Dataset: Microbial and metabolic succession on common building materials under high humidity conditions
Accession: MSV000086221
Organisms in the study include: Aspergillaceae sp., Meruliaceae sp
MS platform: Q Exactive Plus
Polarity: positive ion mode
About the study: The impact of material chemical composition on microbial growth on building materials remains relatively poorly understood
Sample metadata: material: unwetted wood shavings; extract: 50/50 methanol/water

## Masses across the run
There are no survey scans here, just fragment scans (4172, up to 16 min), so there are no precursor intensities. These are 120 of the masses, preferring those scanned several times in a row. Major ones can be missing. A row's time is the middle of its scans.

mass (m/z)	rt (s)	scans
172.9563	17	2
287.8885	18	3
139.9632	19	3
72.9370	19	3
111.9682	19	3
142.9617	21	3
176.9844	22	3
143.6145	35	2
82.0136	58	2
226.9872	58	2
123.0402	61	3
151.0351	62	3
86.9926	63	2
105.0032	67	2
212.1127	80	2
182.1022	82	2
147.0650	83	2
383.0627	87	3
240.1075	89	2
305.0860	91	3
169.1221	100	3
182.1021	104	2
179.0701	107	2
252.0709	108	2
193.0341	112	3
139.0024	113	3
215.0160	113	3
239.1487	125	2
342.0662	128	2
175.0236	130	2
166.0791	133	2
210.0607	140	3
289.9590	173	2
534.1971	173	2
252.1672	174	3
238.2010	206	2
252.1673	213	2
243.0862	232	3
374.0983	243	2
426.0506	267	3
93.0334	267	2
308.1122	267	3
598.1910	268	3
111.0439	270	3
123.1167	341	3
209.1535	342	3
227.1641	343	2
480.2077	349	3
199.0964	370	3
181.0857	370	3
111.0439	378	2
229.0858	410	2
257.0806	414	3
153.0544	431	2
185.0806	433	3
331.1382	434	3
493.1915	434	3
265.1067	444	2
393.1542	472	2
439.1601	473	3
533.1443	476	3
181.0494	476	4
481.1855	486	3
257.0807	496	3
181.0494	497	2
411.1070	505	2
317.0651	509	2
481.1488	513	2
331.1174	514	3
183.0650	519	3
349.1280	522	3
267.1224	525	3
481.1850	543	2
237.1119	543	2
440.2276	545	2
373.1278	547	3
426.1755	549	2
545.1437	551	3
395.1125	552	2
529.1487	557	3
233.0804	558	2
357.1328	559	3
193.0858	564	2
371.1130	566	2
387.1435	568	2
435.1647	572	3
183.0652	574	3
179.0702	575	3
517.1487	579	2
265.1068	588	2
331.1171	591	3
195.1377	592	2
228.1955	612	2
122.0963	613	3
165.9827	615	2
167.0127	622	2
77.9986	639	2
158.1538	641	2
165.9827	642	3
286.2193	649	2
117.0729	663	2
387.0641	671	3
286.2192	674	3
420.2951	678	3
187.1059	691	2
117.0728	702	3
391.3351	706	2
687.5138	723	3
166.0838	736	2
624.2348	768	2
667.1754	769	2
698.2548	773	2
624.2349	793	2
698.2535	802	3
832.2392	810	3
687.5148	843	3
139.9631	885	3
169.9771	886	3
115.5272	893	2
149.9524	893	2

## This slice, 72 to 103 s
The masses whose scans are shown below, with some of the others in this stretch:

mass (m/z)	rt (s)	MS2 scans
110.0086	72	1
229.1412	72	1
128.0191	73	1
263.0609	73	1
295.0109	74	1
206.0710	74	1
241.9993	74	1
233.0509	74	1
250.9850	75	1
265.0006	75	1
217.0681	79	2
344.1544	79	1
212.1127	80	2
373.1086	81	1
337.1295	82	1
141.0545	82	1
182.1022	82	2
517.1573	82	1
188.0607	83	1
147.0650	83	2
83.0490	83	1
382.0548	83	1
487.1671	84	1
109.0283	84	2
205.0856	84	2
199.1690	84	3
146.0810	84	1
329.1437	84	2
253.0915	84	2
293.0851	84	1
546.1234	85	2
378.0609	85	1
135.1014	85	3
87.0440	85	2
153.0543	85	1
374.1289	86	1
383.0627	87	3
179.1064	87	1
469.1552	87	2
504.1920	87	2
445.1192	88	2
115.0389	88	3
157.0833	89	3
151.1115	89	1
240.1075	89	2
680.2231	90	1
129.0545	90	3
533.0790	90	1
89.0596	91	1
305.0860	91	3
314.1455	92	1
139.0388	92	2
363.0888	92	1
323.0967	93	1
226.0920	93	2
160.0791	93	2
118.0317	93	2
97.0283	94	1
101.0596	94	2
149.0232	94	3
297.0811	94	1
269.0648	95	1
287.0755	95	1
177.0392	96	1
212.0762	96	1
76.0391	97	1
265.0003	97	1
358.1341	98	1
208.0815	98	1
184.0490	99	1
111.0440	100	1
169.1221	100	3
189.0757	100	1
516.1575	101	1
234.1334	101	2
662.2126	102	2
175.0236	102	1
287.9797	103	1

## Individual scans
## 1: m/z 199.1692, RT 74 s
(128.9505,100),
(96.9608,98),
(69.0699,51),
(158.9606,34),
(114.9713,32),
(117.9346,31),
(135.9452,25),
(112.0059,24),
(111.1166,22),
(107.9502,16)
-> Ion formula probably C12H23O2+. Some main peaks are unassigned, so the spectrum may be mixed.

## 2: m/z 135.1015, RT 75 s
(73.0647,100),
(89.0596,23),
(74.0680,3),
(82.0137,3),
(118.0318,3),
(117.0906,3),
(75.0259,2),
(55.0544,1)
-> [M+H]+ of C6H14O3, probably 2-(2-Ethoxyethoxy)ethanol, CCOCCOCCO.
Peaks:
m/z 73.0647 C4H9O+ (piece *CCOCC)
m/z 89.0596 C4H9O2+ (loss of C2H6O)
Candidates for C6H14O3 [M+H]+, with the chance of each:
2-(2-Ethoxyethoxy)ethanol, CCOCCOCCO 0.80
none of these 0.20

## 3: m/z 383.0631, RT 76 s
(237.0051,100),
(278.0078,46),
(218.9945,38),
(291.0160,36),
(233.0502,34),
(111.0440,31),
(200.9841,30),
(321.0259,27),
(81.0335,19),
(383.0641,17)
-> Likely iron adduct ion: FeC12H23O10+.

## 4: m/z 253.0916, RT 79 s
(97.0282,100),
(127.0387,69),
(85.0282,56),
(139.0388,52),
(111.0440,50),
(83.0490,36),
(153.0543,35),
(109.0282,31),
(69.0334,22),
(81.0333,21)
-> Likely formula C9H16O8 ([M+H]+, ion C9H17O8+).
Peaks:
m/z 69.0334 C4H5O+
m/z 81.0333 C5H5O+
m/z 83.0490 C5H7O+
m/z 85.0282 C4H5O2+
m/z 97.0282 C5H5O2+
m/z 109.0282 C6H5O2+
m/z 111.0440 C6H7O2+
m/z 127.0387 C6H7O3+
m/z 139.0388 C7H7O3+
m/z 153.0543 C8H9O3+

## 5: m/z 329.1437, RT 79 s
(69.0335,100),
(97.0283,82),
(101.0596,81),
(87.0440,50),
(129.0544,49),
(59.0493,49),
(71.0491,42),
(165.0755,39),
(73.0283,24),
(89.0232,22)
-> The ion is C12H25O10+.
Peaks:
m/z 59.0493 C3H7O+
m/z 69.0335 C4H5O+
m/z 71.0491 C4H7O+
m/z 73.0283 C3H5O2+
m/z 87.0440 C4H7O2+
m/z 89.0232 C3H5O3+
m/z 97.0283 C5H5O2+
m/z 101.0596 C5H9O2+
m/z 129.0544 C6H9O3+
m/z 165.0755 C6H13O5+

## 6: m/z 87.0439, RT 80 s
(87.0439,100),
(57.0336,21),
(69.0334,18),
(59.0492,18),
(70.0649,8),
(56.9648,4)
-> Precursor loses H2O to 69.0334, CO to 59.0492, CH2O to 57.0336. Fragments with one fitting formula: 59.0492 C3H7O+, 57.0336 C3H5O+.

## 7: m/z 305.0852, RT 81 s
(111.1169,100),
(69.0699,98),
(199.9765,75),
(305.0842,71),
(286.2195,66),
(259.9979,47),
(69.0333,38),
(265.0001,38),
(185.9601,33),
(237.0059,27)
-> Fragments with one fitting formula: 69.0699 C5H9+.

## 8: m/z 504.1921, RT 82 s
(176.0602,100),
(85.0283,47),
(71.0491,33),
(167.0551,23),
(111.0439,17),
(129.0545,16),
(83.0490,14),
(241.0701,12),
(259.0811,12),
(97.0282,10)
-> Likely formula C18H30O15 ([M+NH4]+, ion C18H34NO15+).
Peaks:
m/z 71.0491 C4H7O+
m/z 83.0490 C5H7O+
m/z 85.0283 C4H5O2+
m/z 97.0282 C5H5O2+
m/z 111.0439 C6H7O2+
m/z 129.0545 C6H9O3+
m/z 167.0551 C5H11O6+
m/z 241.0701 C11H13O6+
m/z 259.0811 C11H15O7+

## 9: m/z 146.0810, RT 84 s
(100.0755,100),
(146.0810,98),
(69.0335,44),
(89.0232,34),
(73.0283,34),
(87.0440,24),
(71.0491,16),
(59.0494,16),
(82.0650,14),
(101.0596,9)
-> Likely formula C6H11NO3 ([M+H]+, ion C6H12NO3+). Likely class: Carboxylic acids and derivatives.
Peaks:
m/z 59.0494 C3H7O+ (loss of C3H5NO2)
m/z 69.0335 C4H5O+ (loss of C2H7NO2)
m/z 71.0491 C4H7O+ (loss of C2H5NO2)
m/z 73.0283 C3H5O2+ (loss of C3H7NO)
m/z 82.0650 C5H8N+ (loss of CH2O2 + H2O)
m/z 87.0440 C4H7O2+ (loss of C2H5NO)
m/z 89.0232 C3H5O3+ (loss of C3H7N)
m/z 100.0755 C5H10NO+ (loss of CH2O2)
m/z 101.0596 C5H9O2+ (loss of CH3NO)
m/z 146.0810 C6H12NO3+ (precursor)
Candidates for C6H11NO3 [M+H]+, with the chance of each:
CN1CC(O)CC1C(=O)O 0.33
O=C(O)C1CCC(O)CN1 0.08
O=C(O)C1CC(O)CCN1 0.03
none of these 0.56

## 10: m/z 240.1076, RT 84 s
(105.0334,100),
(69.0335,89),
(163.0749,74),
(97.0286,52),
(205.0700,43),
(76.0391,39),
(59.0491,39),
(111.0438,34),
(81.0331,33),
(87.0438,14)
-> The ion is C8H18NO7+. A better scan would help confirm this.
Peaks:
m/z 59.0491 C3H7O+
m/z 69.0335 C4H5O+
m/z 81.0331 C5H5O+
m/z 87.0438 C4H7O2+
m/z 97.0286 C5H5O2+
m/z 105.0334 C7H5O+
m/z 111.0438 C6H7O2+
m/z 205.0700 C8H13O6+ (loss of H2O + NH3)

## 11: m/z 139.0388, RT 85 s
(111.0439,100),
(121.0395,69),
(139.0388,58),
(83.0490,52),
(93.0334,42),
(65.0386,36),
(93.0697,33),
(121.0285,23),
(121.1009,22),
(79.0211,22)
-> [M+H]+ of C7H6O3; best candidate, uncertain: 3,4-Dihydroxybenzaldehyde, O=Cc1ccc(O)c(O)c1.
Peaks:
m/z 65.0386 C5H5+ (loss of C2H2O3)
m/z 83.0490 C5H7O+ (loss of C2O2)
m/z 93.0334 C6H5O+ (loss of CH2O2)
m/z 111.0439 C6H7O2+ (loss of CO)
m/z 121.0285 C7H5O2+ (loss of H2O)
m/z 139.0388 C7H7O3+ (precursor)
Candidates for C7H6O3 [M+H]+, with the chance of each:
3,4-Dihydroxybenzaldehyde, O=Cc1ccc(O)c(O)c1 0.57
2,3-Dihydroxybenzaldehyde, O=Cc1cccc(O)c1O 0.06
2,5-Dihydroxybenzaldehyde, O=Cc1cc(O)ccc1O 0.04
none of these 0.33

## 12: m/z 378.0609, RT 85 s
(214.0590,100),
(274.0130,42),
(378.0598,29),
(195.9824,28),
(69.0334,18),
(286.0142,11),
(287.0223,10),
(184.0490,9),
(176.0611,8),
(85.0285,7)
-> Candidate ion formulas, none certain: C12H16N3O9S+, score 0.12. Fragments with one fitting formula: 85.0285 C4H5O2+.

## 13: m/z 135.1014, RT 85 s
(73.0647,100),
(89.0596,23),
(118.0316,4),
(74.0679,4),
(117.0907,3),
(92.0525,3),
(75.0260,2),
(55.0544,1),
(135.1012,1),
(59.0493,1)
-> The ion is C6H15O3+.
Peaks:
m/z 73.0647 C4H9O+ (loss of C2H6O2)
m/z 89.0596 C4H9O2+ (loss of C2H6O)
m/z 135.1012 C6H15O3+ (precursor)

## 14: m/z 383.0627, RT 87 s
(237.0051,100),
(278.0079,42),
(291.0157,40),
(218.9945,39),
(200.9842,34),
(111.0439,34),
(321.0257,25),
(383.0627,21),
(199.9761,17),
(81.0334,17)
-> Likely iron adduct ion: FeC12H23O10+.

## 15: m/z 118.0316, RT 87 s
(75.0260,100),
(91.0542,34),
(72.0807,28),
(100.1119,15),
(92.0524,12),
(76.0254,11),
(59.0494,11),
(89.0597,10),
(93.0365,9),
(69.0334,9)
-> Likely aluminium adduct ion: AlC2H7N2O2+.

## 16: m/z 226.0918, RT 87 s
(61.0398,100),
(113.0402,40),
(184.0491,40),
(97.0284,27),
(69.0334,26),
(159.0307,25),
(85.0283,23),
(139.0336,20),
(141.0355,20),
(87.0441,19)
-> The ion is C7H16NO7+. A better scan would help confirm this. Some main peaks are unassigned, so the spectrum may be mixed.

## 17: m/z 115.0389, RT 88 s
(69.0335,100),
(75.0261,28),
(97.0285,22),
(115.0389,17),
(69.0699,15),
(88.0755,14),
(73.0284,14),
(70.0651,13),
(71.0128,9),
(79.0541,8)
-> Precursor loses H2O to 97.0285, C2H2O to 73.0284, CH2O2 to 69.0335. Fragments with one fitting formula: 97.0285 C5H5O2+, 73.0284 C3H5O2+, 71.0128 C3H3O2+.

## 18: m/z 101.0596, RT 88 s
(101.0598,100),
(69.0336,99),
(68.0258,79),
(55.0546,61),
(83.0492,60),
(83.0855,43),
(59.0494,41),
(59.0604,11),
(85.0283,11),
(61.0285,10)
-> The ion is C5H9O2+. A better scan would help confirm this.
Peaks:
m/z 55.0546 C4H7+ (loss of CH2O2)
m/z 59.0494 C3H7O+ (loss of C2H2O)
m/z 61.0285 C2H5O2+ (loss of C3H4)
m/z 69.0336 C4H5O+ (loss of CH4O)
m/z 83.0492 C5H7O+ (loss of H2O)
m/z 85.0283 C4H5O2+ (loss of CH4)
m/z 101.0598 C5H9O2+ (precursor)

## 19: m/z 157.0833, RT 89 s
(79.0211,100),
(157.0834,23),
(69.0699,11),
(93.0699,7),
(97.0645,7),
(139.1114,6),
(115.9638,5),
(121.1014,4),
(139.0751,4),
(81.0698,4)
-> Ion formula probably C6H14NaO3+. A better scan would help confirm this. Some main peaks are unassigned, so the spectrum may be mixed.

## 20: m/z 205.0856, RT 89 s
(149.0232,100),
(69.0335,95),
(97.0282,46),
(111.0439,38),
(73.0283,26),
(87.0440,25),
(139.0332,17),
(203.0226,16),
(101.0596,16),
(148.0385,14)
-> The ion is C12H13O3+.
Peaks:
m/z 69.0335 C4H5O+
m/z 73.0283 C3H5O2+
m/z 87.0440 C4H7O2+
m/z 97.0282 C5H5O2+
m/z 101.0596 C5H9O2+
m/z 111.0439 C6H7O2+ (loss of C6H6O)
m/z 149.0232 C8H5O3+ (loss of C4H8)
Candidates for C12H14O4 [M+H-H2O]+, with the chance of each:
Monobutyl phthalate, CCCCOC(=O)c1ccccc1C(=O)O 0.22
Diethyl phthalate, CCOC(=O)c1ccccc1C(=O)OCC 0.13
none of these 0.65

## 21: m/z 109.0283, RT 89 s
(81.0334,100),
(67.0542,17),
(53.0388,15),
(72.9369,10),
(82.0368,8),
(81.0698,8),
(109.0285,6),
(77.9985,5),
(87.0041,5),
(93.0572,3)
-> The ion is C6H5O2+. May be an in-source fragment.
Peaks:
m/z 53.0388 C4H5+ (loss of C2O2)
m/z 81.0334 C5H5O+ (loss of CO)
m/z 109.0285 C6H5O2+ (precursor)

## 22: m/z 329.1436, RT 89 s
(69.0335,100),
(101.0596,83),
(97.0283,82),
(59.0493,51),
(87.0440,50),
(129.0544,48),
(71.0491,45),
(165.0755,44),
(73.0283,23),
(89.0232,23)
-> The ion is C12H25O10+.
Peaks:
m/z 59.0493 C3H7O+
m/z 69.0335 C4H5O+
m/z 71.0491 C4H7O+
m/z 73.0283 C3H5O2+
m/z 87.0440 C4H7O2+
m/z 89.0232 C3H5O3+
m/z 97.0283 C5H5O2+
m/z 101.0596 C5H9O2+
m/z 129.0544 C6H9O3+
m/z 165.0755 C6H13O5+

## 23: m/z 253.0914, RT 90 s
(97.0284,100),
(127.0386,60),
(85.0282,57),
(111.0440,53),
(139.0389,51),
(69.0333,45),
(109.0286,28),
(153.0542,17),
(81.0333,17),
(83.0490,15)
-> Likely formula C9H16O8 ([M+H]+, ion C9H17O8+).
Peaks:
m/z 69.0333 C4H5O+
m/z 81.0333 C5H5O+
m/z 83.0490 C5H7O+
m/z 85.0282 C4H5O2+
m/z 97.0284 C5H5O2+
m/z 109.0286 C6H5O2+
m/z 111.0440 C6H7O2+
m/z 127.0386 C6H7O3+
m/z 139.0389 C7H7O3+
m/z 153.0542 C8H9O3+

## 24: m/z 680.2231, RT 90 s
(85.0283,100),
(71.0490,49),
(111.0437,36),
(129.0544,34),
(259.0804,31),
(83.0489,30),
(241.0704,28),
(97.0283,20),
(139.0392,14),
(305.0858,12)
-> Tentatively CC1OC(O)C(OC2OC(C(=O)O)C(OC3OC(C)C(O)C(O)C3OC3OC(C(=O)O)C(O)C(O)C3O)C(O)C2O)C(O)C1O or a related isomer (C24H38O21, [M+NH4]+).
Peaks:
m/z 71.0490 C4H7O+
m/z 83.0489 C5H7O+
m/z 85.0283 C4H5O2+
m/z 97.0283 C5H5O2+
m/z 111.0437 C6H7O2+
m/z 129.0544 C6H9O3+
m/z 139.0392 C7H7O3+
m/z 241.0704 C11H13O6+
m/z 259.0804 C11H15O7+
m/z 305.0858 C12H17O9+

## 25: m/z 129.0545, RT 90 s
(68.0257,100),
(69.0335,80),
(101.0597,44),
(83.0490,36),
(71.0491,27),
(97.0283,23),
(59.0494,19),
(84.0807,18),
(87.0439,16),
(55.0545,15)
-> Level 4: C6H9O3+.
Peaks:
m/z 55.0545 C4H7+ (loss of C2H2O3)
m/z 59.0494 C3H7O+ (loss of C3H2O2)
m/z 69.0335 C4H5O+ (loss of C2H4O2)
m/z 71.0491 C4H7O+ (loss of C2H2O2)
m/z 83.0490 C5H7O+ (loss of CH2O2)
m/z 87.0439 C4H7O2+ (loss of C2H2O)
m/z 97.0283 C5H5O2+ (loss of CH4O)
m/z 101.0597 C5H9O2+ (loss of CO)

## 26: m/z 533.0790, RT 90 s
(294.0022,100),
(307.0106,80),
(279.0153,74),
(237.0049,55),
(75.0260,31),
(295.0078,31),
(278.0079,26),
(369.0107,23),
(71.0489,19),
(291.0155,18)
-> Candidate ion formulas, none certain: C21H25O12S2+, score 0.09.

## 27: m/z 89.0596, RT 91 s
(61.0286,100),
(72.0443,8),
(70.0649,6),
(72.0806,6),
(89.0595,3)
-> [M+H]+ of C4H8O2; best candidate, uncertain: Ethyl acetate, CCOC(C)=O.
Peaks:
m/z 61.0286 C2H5O2+ (loss of C2H4)
m/z 89.0595 C4H9O2+ (precursor)
Candidates for C4H8O2 [M+H]+, with the chance of each:
Ethyl acetate, CCOC(C)=O 0.70
none of these 0.30

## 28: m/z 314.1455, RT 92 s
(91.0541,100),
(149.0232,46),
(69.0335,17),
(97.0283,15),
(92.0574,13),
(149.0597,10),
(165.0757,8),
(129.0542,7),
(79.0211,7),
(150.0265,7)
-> Fragments with one fitting formula: 91.0541 C7H7+.

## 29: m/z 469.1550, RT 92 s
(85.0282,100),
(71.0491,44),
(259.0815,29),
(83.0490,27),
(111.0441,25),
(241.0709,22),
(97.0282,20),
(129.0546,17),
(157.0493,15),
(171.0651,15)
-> Comes out with scan 8, and together they fit one molecule, C18H30O15, as [M+NH4]+ there and [M+H-H2O]+ here. So this ion is probably C18H29O14+.
Peaks:
m/z 71.0491 C4H7O+
m/z 83.0490 C5H7O+
m/z 85.0282 C4H5O2+
m/z 97.0282 C5H5O2+
m/z 111.0441 C6H7O2+
m/z 129.0546 C6H9O3+
m/z 157.0493 C7H9O4+
m/z 171.0651 C8H11O4+
m/z 241.0709 C11H13O6+
m/z 259.0815 C11H15O7+

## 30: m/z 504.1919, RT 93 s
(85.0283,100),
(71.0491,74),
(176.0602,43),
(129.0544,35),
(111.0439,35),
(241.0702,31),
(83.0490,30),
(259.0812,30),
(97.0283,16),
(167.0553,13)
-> Likely formula C18H30O15 ([M+NH4]+, ion C18H34NO15+).
Peaks:
m/z 71.0491 C4H7O+
m/z 83.0490 C5H7O+
m/z 85.0283 C4H5O2+
m/z 97.0283 C5H5O2+
m/z 111.0439 C6H7O2+
m/z 129.0544 C6H9O3+
m/z 167.0553 C5H11O6+
m/z 241.0702 C11H13O6+
m/z 259.0812 C11H15O7+

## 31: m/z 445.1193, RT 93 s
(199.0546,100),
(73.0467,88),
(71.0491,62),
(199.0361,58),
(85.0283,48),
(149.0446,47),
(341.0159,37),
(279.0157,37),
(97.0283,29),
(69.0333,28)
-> Fragments with one fitting formula: 85.0283 C4H5O2+.

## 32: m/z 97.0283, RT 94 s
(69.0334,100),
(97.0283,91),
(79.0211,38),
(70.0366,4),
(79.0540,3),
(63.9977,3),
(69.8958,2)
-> Likely formula C5H4O2 ([M+H]+, ion C5H5O2+).
Peaks:
m/z 69.0334 C4H5O+ (loss of CO)
m/z 97.0283 C5H5O2+ (precursor)
Candidates for C5H4O2 [M+H]+, with the chance of each:
Furfural, O=Cc1ccco1 0.13
none of these 0.87

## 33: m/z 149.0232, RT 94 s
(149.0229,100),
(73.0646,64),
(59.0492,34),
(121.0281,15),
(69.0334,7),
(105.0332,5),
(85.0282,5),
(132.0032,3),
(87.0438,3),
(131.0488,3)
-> The ion is C8H5O3+. A better scan would help confirm this.

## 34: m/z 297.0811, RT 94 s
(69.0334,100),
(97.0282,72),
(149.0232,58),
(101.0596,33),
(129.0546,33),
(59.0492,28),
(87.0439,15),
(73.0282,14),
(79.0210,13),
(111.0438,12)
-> Fragments with one fitting formula: 129.0546 C6H9O3+, 87.0439 C4H7O2+, 73.0282 C3H5O2+, 59.0492 C3H7O+.

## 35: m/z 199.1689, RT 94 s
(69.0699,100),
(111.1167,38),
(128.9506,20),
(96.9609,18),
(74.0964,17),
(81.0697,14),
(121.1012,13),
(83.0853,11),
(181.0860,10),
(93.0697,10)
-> Likely formula C12H22O2 ([M+H]+, ion C12H23O2+).
Peaks:
m/z 69.0699 C5H9+
m/z 81.0697 C6H9+
m/z 83.0853 C6H11+
m/z 93.0697 C7H9+
m/z 111.1167 C8H15+ (loss of C4H8O2)
m/z 121.1012 C9H13+

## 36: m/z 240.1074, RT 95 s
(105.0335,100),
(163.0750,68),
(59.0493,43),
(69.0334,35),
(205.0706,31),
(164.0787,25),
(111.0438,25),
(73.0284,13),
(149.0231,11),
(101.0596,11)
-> Likely formula C8H14O7 ([M+NH4]+, ion C8H18NO7+). A better scan would help confirm this.
Peaks:
m/z 59.0493 C3H7O+
m/z 69.0334 C4H5O+
m/z 73.0284 C3H5O2+
m/z 101.0596 C5H9O2+
m/z 105.0335 C7H5O+
m/z 111.0438 C6H7O2+
m/z 205.0706 C8H13O6+ (loss of H2O + NH3)

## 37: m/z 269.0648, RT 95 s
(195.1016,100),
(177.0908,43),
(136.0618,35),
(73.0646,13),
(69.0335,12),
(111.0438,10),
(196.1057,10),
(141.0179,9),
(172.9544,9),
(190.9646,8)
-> Unknown.

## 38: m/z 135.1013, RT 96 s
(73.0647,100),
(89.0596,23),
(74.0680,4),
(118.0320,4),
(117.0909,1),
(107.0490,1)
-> [M+H]+ of C6H14O3, probably 2-(2-Ethoxyethoxy)ethanol, CCOCCOCCO.
Peaks:
m/z 73.0647 C4H9O+ (piece *CCOCC)
m/z 89.0596 C4H9O2+ (loss of C2H6O)
Candidates for C6H14O3 [M+H]+, with the chance of each:
2-(2-Ethoxyethoxy)ethanol, CCOCCOCCO 0.80
none of these 0.20

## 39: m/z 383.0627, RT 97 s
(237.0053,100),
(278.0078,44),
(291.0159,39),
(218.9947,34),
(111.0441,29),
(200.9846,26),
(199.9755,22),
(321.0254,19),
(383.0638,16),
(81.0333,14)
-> Likely iron adduct ion: FeC12H23O10+.

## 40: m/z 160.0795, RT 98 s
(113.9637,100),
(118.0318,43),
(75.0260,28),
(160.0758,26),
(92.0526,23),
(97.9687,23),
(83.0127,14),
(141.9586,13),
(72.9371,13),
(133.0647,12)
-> Ion formula probably C7H14NOS+. A better scan would help confirm this. Some main peaks are unassigned, so the spectrum may be mixed.

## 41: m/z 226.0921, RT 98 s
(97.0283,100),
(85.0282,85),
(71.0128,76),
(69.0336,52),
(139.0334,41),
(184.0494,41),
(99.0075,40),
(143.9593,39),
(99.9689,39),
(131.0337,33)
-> Likely formula C7H12O7 ([M+NH4]+, ion C7H16NO7+).
Peaks:
m/z 69.0336 C4H5O+
m/z 71.0128 C3H3O2+
m/z 85.0282 C4H5O2+
m/z 97.0283 C5H5O2+
m/z 99.0075 C4H3O3+
m/z 131.0337 C5H7O4+

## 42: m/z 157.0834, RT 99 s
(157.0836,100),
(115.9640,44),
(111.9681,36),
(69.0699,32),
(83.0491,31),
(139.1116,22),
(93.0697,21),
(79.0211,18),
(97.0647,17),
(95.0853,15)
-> Ion formula probably C6H14NaO3+.

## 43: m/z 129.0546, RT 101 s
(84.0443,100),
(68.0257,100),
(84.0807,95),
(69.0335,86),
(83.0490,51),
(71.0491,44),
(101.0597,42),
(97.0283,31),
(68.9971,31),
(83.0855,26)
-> Precursor loses CO to 101.0597, CH4O to 97.0283, CH2O2 to 83.0490, C2H4O2 to 69.0335. Fragments with one fitting formula: 84.0443 C4H6NO+.

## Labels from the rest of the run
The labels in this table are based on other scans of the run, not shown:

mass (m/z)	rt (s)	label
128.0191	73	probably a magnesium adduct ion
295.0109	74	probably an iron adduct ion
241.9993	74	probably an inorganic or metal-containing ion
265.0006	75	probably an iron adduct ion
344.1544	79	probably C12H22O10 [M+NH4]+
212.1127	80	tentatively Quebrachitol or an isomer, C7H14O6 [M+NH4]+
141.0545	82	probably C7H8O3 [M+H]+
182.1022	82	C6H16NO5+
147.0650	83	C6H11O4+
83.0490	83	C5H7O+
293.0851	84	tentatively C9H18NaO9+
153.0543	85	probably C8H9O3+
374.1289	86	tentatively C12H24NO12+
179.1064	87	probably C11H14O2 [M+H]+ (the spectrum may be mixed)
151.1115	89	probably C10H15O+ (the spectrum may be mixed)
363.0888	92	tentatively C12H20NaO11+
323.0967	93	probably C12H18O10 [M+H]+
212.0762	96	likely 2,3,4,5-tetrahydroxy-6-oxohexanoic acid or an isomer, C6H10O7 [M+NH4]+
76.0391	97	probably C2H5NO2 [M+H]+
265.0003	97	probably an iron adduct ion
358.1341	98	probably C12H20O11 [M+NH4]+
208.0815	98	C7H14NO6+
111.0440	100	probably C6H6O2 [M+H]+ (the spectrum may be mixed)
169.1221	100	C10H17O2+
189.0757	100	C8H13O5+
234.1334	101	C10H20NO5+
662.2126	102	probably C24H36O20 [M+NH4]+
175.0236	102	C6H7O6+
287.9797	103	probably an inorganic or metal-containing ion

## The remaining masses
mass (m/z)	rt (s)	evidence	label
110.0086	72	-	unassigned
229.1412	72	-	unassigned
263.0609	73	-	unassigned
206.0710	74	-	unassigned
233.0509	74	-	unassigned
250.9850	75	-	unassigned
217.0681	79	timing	probably [M+Na]+ of the molecule that gives 212.1127 (tentatively Quebrachitol or an isomer)
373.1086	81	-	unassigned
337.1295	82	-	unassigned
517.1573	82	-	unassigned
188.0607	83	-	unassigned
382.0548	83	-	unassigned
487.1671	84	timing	probably [M+H]+ of the molecule that gives 504.1920 (C18H30O15)
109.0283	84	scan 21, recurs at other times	C6H5O2+ (perhaps background, or a peak's tail)
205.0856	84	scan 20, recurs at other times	C12H13O3+ (perhaps background, or a peak's tail)
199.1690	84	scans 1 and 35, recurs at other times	probably C12H22O2 [M+H]+ (perhaps background, or a peak's tail)
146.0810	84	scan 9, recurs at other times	probably C6H11NO3 [M+H]+ (perhaps background, or a peak's tail)
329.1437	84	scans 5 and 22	C12H25O10+
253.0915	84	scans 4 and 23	probably C9H16O8 [M+H]+
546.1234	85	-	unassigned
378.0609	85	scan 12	unassigned
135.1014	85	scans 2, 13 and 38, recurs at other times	likely 2-(2-Ethoxyethoxy)ethanol, C6H14O3 [M+H]+, usually a lab contaminant (perhaps background, or a peak's tail)
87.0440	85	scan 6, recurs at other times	unassigned (perhaps background, or a peak's tail)
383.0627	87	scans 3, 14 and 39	probably an iron adduct ion
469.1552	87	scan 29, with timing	probably [M+H-H2O]+ of the molecule that gives 504.1920 (C18H30O15)
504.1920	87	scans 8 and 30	probably C18H30O15 [M+NH4]+
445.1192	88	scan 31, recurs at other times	unassigned (perhaps background, or a peak's tail)
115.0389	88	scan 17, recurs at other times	unassigned (perhaps background, or a peak's tail)
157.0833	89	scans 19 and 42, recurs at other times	tentatively C6H14NaO3+ (the spectrum may be mixed) (perhaps background, or a peak's tail)
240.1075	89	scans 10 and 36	probably C8H14O7 [M+NH4]+
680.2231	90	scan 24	tentatively CC1OC(O)C(OC2OC(C(=O)O)C(OC3OC(C)C(O)C(O)C3OC3OC(C(=O)O)C(O)C(O)C3O)C(O)C2O)C(O)C1O or an isomer, C24H38O21 [M+NH4]+
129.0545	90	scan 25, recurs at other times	C6H9O3+ (perhaps background, or a peak's tail)
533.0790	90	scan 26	unassigned
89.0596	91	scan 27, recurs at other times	tentatively Ethyl acetate, C4H8O2 [M+H]+, usually a lab contaminant (perhaps background, or a peak's tail)
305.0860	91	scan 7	unassigned
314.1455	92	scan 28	unassigned
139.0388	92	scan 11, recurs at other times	tentatively 3,4-Dihydroxybenzaldehyde, C7H6O3 [M+H]+ (perhaps background, or a peak's tail)
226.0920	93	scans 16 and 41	probably C7H12O7 [M+NH4]+
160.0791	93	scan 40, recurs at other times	tentatively C7H14NOS+ (the spectrum may be mixed) (perhaps background, or a peak's tail)
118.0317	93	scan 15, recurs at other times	probably an aluminium adduct ion (perhaps background, or a peak's tail)
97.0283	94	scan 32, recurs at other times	probably C5H4O2 [M+H]+ (perhaps background, or a peak's tail)
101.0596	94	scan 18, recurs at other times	probably C5H9O2+ (perhaps background, or a peak's tail)
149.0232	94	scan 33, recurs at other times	probably C8H5O3+ (perhaps background, or a peak's tail)
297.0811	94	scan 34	unassigned
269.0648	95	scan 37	unassigned
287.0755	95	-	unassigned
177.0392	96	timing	probably [M+H-H2O]+ of the molecule that gives 212.0762 (likely 2,3,4,5-tetrahydroxy-6-oxohexanoic acid or an isomer)
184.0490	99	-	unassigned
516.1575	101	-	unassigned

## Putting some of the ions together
- At 80 s, 2 masses probably come from one molecule, tentatively Quebrachitol or an isomer (C7H14O6): 212.1127 [M+NH4]+ and 217.0681 [M+Na]+.
- At 87 s, 3 masses probably come from one molecule, C18H30O15: 504.1920 [M+NH4]+, 487.1671 [M+H]+ and 469.1552 [M+H-H2O]+.
- At 96 s, 2 masses probably come from one molecule, likely 2,3,4,5-tetrahydroxy-6-oxohexanoic acid or an isomer (C6H10O7): 212.0762 [M+NH4]+ and 177.0392 [M+H-H2O]+.